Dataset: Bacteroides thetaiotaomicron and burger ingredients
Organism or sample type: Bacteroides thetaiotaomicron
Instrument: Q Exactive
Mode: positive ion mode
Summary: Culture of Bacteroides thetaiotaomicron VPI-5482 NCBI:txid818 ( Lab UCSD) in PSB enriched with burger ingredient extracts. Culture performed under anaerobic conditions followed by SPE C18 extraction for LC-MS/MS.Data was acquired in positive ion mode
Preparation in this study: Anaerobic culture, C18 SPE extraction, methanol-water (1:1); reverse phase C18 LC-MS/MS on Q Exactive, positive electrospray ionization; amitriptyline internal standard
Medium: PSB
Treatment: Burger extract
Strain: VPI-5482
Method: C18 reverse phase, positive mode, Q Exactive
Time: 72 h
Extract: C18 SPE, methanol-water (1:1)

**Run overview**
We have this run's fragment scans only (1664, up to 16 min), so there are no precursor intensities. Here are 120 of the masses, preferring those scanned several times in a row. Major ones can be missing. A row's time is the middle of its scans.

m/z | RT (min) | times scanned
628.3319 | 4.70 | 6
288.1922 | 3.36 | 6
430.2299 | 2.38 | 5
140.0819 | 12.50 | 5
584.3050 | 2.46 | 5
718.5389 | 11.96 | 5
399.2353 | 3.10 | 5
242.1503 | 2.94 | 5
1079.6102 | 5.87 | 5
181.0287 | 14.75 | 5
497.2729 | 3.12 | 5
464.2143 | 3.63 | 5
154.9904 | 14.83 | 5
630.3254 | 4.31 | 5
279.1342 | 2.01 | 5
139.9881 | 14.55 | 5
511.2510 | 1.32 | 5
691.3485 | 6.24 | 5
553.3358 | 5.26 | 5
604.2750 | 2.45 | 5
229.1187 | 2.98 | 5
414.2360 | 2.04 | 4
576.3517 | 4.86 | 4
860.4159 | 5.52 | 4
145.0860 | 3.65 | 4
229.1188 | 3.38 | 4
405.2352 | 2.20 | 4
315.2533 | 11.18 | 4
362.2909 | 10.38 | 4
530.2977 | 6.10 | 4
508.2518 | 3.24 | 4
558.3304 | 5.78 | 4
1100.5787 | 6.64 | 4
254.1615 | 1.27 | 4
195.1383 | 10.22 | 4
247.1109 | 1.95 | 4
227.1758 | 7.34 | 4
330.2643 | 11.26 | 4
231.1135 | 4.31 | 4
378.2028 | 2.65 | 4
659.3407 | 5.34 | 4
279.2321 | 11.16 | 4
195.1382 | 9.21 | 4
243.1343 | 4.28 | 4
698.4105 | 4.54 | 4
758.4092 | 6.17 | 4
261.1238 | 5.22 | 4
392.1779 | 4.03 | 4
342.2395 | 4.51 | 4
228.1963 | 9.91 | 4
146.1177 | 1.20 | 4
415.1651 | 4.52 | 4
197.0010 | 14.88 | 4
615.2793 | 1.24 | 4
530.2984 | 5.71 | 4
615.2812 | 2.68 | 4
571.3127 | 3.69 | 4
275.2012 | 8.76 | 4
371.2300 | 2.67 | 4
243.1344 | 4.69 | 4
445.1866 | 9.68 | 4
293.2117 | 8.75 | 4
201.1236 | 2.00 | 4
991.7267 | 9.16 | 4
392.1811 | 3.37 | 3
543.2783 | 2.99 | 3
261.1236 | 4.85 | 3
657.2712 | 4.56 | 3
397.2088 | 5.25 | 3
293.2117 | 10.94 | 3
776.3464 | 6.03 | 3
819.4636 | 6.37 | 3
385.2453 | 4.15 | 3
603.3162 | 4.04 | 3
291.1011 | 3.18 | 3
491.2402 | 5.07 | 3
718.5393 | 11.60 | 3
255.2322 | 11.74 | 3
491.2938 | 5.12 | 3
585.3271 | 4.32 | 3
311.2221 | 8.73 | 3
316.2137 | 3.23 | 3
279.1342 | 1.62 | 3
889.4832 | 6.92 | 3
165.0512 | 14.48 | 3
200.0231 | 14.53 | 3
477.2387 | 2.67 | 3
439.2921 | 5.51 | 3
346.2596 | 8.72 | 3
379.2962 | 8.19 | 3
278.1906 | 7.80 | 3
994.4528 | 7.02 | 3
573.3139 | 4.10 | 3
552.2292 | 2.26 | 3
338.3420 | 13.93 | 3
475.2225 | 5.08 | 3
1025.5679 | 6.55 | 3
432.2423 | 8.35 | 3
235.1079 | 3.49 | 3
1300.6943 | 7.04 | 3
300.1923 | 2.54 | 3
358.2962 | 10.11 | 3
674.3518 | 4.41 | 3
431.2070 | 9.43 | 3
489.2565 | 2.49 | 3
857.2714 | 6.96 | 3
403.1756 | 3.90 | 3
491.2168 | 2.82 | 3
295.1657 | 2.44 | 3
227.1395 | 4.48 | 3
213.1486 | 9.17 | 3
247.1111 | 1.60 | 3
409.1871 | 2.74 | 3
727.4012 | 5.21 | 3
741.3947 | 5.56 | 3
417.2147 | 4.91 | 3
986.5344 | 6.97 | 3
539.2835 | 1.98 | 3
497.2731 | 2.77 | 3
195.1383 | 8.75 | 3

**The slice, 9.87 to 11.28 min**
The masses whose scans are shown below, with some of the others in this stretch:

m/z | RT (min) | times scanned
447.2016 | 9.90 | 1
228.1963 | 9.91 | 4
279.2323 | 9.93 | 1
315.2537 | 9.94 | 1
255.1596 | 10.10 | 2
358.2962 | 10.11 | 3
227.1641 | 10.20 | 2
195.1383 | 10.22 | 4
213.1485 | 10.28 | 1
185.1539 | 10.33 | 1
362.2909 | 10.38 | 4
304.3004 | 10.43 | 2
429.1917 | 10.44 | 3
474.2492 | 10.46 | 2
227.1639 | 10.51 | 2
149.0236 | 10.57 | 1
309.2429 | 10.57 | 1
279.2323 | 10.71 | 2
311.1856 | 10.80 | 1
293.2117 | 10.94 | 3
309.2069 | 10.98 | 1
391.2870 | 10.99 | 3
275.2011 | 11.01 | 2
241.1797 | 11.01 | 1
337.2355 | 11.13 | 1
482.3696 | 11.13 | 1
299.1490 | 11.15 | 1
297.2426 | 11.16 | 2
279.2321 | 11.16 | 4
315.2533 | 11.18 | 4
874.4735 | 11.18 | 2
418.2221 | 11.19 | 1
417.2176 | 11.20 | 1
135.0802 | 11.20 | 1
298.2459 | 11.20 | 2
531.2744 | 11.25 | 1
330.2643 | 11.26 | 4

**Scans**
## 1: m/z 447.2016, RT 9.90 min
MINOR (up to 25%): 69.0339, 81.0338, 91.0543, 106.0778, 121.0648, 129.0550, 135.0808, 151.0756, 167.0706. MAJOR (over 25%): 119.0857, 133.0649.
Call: Likely formula C24H30O8 ([M+H]+, ion C24H31O8+). Confidence 0.75.
Possible structures for C24H30O8 [M+H]+ (probability):
  COc1ccc(C2OC3COC(c4ccc(C)c(C)c4)OC3C(C(O)CO)O2)cc1OC (13%)
  COc1ccc(C2OCC3OC(c4ccc(C)c(C)c4)OC(C(O)CO)C3O2)cc1OC (9%)
  none of these (78%)

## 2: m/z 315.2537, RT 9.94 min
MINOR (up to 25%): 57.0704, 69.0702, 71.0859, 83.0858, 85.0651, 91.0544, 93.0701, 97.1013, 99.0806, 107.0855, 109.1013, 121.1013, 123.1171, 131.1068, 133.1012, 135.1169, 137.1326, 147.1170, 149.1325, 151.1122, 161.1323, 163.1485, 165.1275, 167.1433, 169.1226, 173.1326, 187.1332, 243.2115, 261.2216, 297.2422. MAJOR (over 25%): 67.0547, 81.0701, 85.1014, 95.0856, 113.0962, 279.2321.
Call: Fragments: 279.2321 C18H31O2+, 95.0856 C7H11+, 81.0701 C6H9+. Likely formula C18H34O4 ([M+H]+, ion C18H35O4+). Confidence 0.93. Class: Fatty Acyls.

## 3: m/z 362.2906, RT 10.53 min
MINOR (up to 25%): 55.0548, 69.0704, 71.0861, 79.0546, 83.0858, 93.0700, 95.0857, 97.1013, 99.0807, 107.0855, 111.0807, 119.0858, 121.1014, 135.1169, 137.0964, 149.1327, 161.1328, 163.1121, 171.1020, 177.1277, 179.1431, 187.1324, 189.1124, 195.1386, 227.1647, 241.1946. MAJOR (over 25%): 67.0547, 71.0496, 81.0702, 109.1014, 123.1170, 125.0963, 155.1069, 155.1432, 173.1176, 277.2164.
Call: Tentatively the lipid FA 19:1;O3 (C19H36O5, [M+NH4]+). Confidence 0.65.

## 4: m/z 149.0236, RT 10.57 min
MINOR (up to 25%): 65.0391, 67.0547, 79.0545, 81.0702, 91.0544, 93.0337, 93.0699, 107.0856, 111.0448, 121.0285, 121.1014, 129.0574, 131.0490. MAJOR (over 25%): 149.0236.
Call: Fragments: 121.0285 C7H5O2+, 93.0337 C6H5O+, 65.0391 C5H5+. Composition C8H5O3+; not identified further.

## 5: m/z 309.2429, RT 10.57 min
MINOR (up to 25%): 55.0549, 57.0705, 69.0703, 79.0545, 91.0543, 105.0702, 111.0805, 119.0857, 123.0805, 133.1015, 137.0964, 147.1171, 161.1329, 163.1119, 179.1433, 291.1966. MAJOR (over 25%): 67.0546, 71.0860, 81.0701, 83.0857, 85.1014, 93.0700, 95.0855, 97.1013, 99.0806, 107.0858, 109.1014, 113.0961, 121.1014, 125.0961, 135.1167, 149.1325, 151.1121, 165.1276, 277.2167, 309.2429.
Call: Tentatively the lipid FA 18:3;O methyl ester (C19H32O3, [M+H]+). Confidence 0.62.

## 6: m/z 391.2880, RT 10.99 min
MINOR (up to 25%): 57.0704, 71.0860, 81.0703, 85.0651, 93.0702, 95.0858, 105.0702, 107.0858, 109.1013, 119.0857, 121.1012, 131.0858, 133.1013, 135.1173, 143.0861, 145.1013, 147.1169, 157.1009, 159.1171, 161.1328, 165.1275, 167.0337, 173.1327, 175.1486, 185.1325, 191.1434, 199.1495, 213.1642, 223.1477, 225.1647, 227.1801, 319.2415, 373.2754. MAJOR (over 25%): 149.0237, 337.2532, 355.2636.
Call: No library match. No confident formula. Small ions: 173.1327 C13H17+, 159.1171 C12H15+, 145.1013 C11H13+, 133.1013 C10H13+, 95.0858 C7H11+.

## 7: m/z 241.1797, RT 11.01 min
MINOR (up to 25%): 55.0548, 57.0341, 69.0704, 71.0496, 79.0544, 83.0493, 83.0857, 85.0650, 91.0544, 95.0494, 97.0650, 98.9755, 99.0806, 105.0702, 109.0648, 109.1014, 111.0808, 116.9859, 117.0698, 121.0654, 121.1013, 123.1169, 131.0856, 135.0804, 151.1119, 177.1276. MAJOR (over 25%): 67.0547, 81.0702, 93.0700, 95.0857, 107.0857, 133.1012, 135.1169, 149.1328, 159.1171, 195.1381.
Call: Tentatively the lipid FA 12:2;O ethyl ester (C14H24O3, [M+H]+). Confidence 0.57.

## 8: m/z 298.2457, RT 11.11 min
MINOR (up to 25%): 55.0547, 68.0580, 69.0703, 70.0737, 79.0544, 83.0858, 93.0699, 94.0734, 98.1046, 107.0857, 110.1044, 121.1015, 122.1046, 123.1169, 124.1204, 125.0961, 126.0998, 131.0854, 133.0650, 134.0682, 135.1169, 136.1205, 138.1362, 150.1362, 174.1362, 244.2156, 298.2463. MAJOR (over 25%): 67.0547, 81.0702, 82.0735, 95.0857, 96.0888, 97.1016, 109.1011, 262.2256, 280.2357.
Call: Composition C18H33O3+; not identified further. What was isolated is the M+1 isotope of that ion. Confidence 0.97.

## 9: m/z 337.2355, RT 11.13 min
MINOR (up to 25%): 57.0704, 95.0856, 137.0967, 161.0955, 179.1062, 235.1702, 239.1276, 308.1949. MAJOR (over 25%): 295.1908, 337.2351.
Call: Composition C18H34NaO4+; not identified further. Another ion of the same compound would help confirm this.

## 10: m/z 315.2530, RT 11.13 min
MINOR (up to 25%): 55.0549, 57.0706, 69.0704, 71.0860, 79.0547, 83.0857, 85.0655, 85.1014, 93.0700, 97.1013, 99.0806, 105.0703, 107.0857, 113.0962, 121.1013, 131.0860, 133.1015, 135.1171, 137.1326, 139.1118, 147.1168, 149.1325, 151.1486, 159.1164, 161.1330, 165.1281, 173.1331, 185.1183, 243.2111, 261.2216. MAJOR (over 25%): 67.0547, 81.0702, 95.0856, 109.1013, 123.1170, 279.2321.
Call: Likely formula C18H34O4 ([M+H]+, ion C18H35O4+). Confidence 0.93. Class: Fatty Acyls.

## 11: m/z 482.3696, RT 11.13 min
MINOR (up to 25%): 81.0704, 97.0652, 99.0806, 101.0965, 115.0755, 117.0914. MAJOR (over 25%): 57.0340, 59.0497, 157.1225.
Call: Fragment formulas: 157.1225 C9H17O2+, 57.0340 C3H5O+. Likely formula C24H48O8 ([M+NH4]+, ion C24H52NO8+). Confidence 0.88. Class: Organooxygen compounds.
Possible structures for C24H48O8 [M+NH4]+ (probability):
  C=CCOCC(C)OCC(C)OCC(C)OCC(C)OCC(C)OCC(C)OCC(C)O (in silico) (22%)
  none of these (78%)

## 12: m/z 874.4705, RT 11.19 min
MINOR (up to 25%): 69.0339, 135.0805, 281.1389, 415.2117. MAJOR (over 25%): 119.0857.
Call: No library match. No confident formula. Small ions: 135.0805 C9H11O+, 119.0857 C9H11+.

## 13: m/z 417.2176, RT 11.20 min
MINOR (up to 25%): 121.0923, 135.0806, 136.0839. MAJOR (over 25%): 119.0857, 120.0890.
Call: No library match. Tentative formulas, best first: C26H29N2O3+ 0.90. The first would be C26H28N2O3 as [M+H]+. Small ions: 135.0806 C9H11O+, 119.0857 C9H11+.

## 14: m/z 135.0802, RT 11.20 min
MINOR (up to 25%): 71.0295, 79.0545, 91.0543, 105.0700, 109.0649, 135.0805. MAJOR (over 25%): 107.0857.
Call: Likely formula C9H10O ([M+H]+, ion C9H11O+). Confidence 0.87. Class: Benzene and substituted derivatives.
Possible structures for C9H10O [M+H]+ (probability):
  3,4-Dimethylbenzaldehyde, Cc1ccc(C=O)cc1C (15%)
  2,4-Dimethylbenzaldehyde, Cc1ccc(C=O)c(C)c1 (7%)
  3,5-Dimethylbenzaldehyde, Cc1cc(C)cc(C=O)c1 (4%)
  none of these (74%)

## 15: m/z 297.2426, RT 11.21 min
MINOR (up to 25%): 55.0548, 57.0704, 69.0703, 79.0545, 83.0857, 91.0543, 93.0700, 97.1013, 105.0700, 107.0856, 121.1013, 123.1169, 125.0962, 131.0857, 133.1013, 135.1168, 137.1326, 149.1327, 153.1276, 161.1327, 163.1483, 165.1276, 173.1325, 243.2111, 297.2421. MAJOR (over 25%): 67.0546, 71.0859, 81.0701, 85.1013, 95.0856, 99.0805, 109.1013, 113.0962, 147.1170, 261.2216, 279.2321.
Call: Elutes with scan 10, and together they fit one molecule, C18H34O4, as [M+H]+ there and [M+H-H2O]+ here. Fragment formulas: 279.2321 C18H31O2+, 95.0856 C7H11+, 81.0701 C6H9+. Tentatively the lipid FA 18:1;O2 (C18H34O4, [M+H-H2O]+). Confidence 0.54.

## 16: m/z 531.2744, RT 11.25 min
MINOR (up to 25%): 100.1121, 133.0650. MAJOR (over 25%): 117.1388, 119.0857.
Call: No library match. Tentative formulas, best first: C25H43N2O8S+ 0.25. Small ions: 119.0857 C9H11+, 117.1388 C6H17N2+, 100.1121 C6H14N+.

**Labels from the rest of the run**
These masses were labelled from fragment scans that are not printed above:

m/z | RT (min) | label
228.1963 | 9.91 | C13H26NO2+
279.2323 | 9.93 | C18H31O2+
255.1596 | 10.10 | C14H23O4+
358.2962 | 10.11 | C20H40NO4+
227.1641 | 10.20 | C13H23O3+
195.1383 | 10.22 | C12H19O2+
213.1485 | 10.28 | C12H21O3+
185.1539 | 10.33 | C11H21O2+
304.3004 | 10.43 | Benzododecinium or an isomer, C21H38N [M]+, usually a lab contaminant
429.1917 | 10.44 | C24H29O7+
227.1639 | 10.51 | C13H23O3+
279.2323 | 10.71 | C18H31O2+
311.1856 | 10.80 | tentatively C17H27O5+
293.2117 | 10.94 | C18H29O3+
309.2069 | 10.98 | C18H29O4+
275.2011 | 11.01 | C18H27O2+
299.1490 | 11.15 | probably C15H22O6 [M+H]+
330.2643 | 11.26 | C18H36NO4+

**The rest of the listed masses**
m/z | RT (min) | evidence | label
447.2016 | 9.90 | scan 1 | probably C24H30O8 [M+H]+
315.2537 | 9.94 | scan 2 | probably C18H34O4 [M+H]+
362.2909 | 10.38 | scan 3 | tentatively FA 19:1;O3, C19H36O5 [M+NH4]+
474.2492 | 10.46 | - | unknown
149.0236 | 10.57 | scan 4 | probably C8H5O3+
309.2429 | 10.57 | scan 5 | tentatively FA 18:3;O methyl ester, C19H32O3 [M+H]+
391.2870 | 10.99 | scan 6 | unknown
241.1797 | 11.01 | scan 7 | tentatively FA 12:2;O ethyl ester, C14H24O3 [M+H]+
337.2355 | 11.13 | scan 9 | probably C18H34NaO4+
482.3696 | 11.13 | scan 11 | probably C24H48O8 [M+NH4]+
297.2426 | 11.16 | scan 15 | tentatively FA 18:1;O2, C18H34O4 [M+H-H2O]+
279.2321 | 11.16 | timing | probably [M+H-2H2O]+ of the molecule that gives 297.2426 (tentatively FA 18:1;O2)
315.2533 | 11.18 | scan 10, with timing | probably [M+H]+ of the molecule that gives 297.2426 (tentatively FA 18:1;O2)
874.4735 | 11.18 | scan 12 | unknown
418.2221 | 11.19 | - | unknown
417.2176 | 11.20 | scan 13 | unknown
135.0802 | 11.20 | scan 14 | probably C9H10O [M+H]+
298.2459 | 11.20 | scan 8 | perhaps an isotope peak of C18H33O3+
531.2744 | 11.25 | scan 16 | unknown

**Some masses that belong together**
- At 11.16 min, 3 masses probably come from one molecule, tentatively FA 18:1;O2 (C18H34O4): 297.2426 [M+H-H2O]+, 315.2533 [M+H]+ and 279.2321 [M+H-2H2O]+.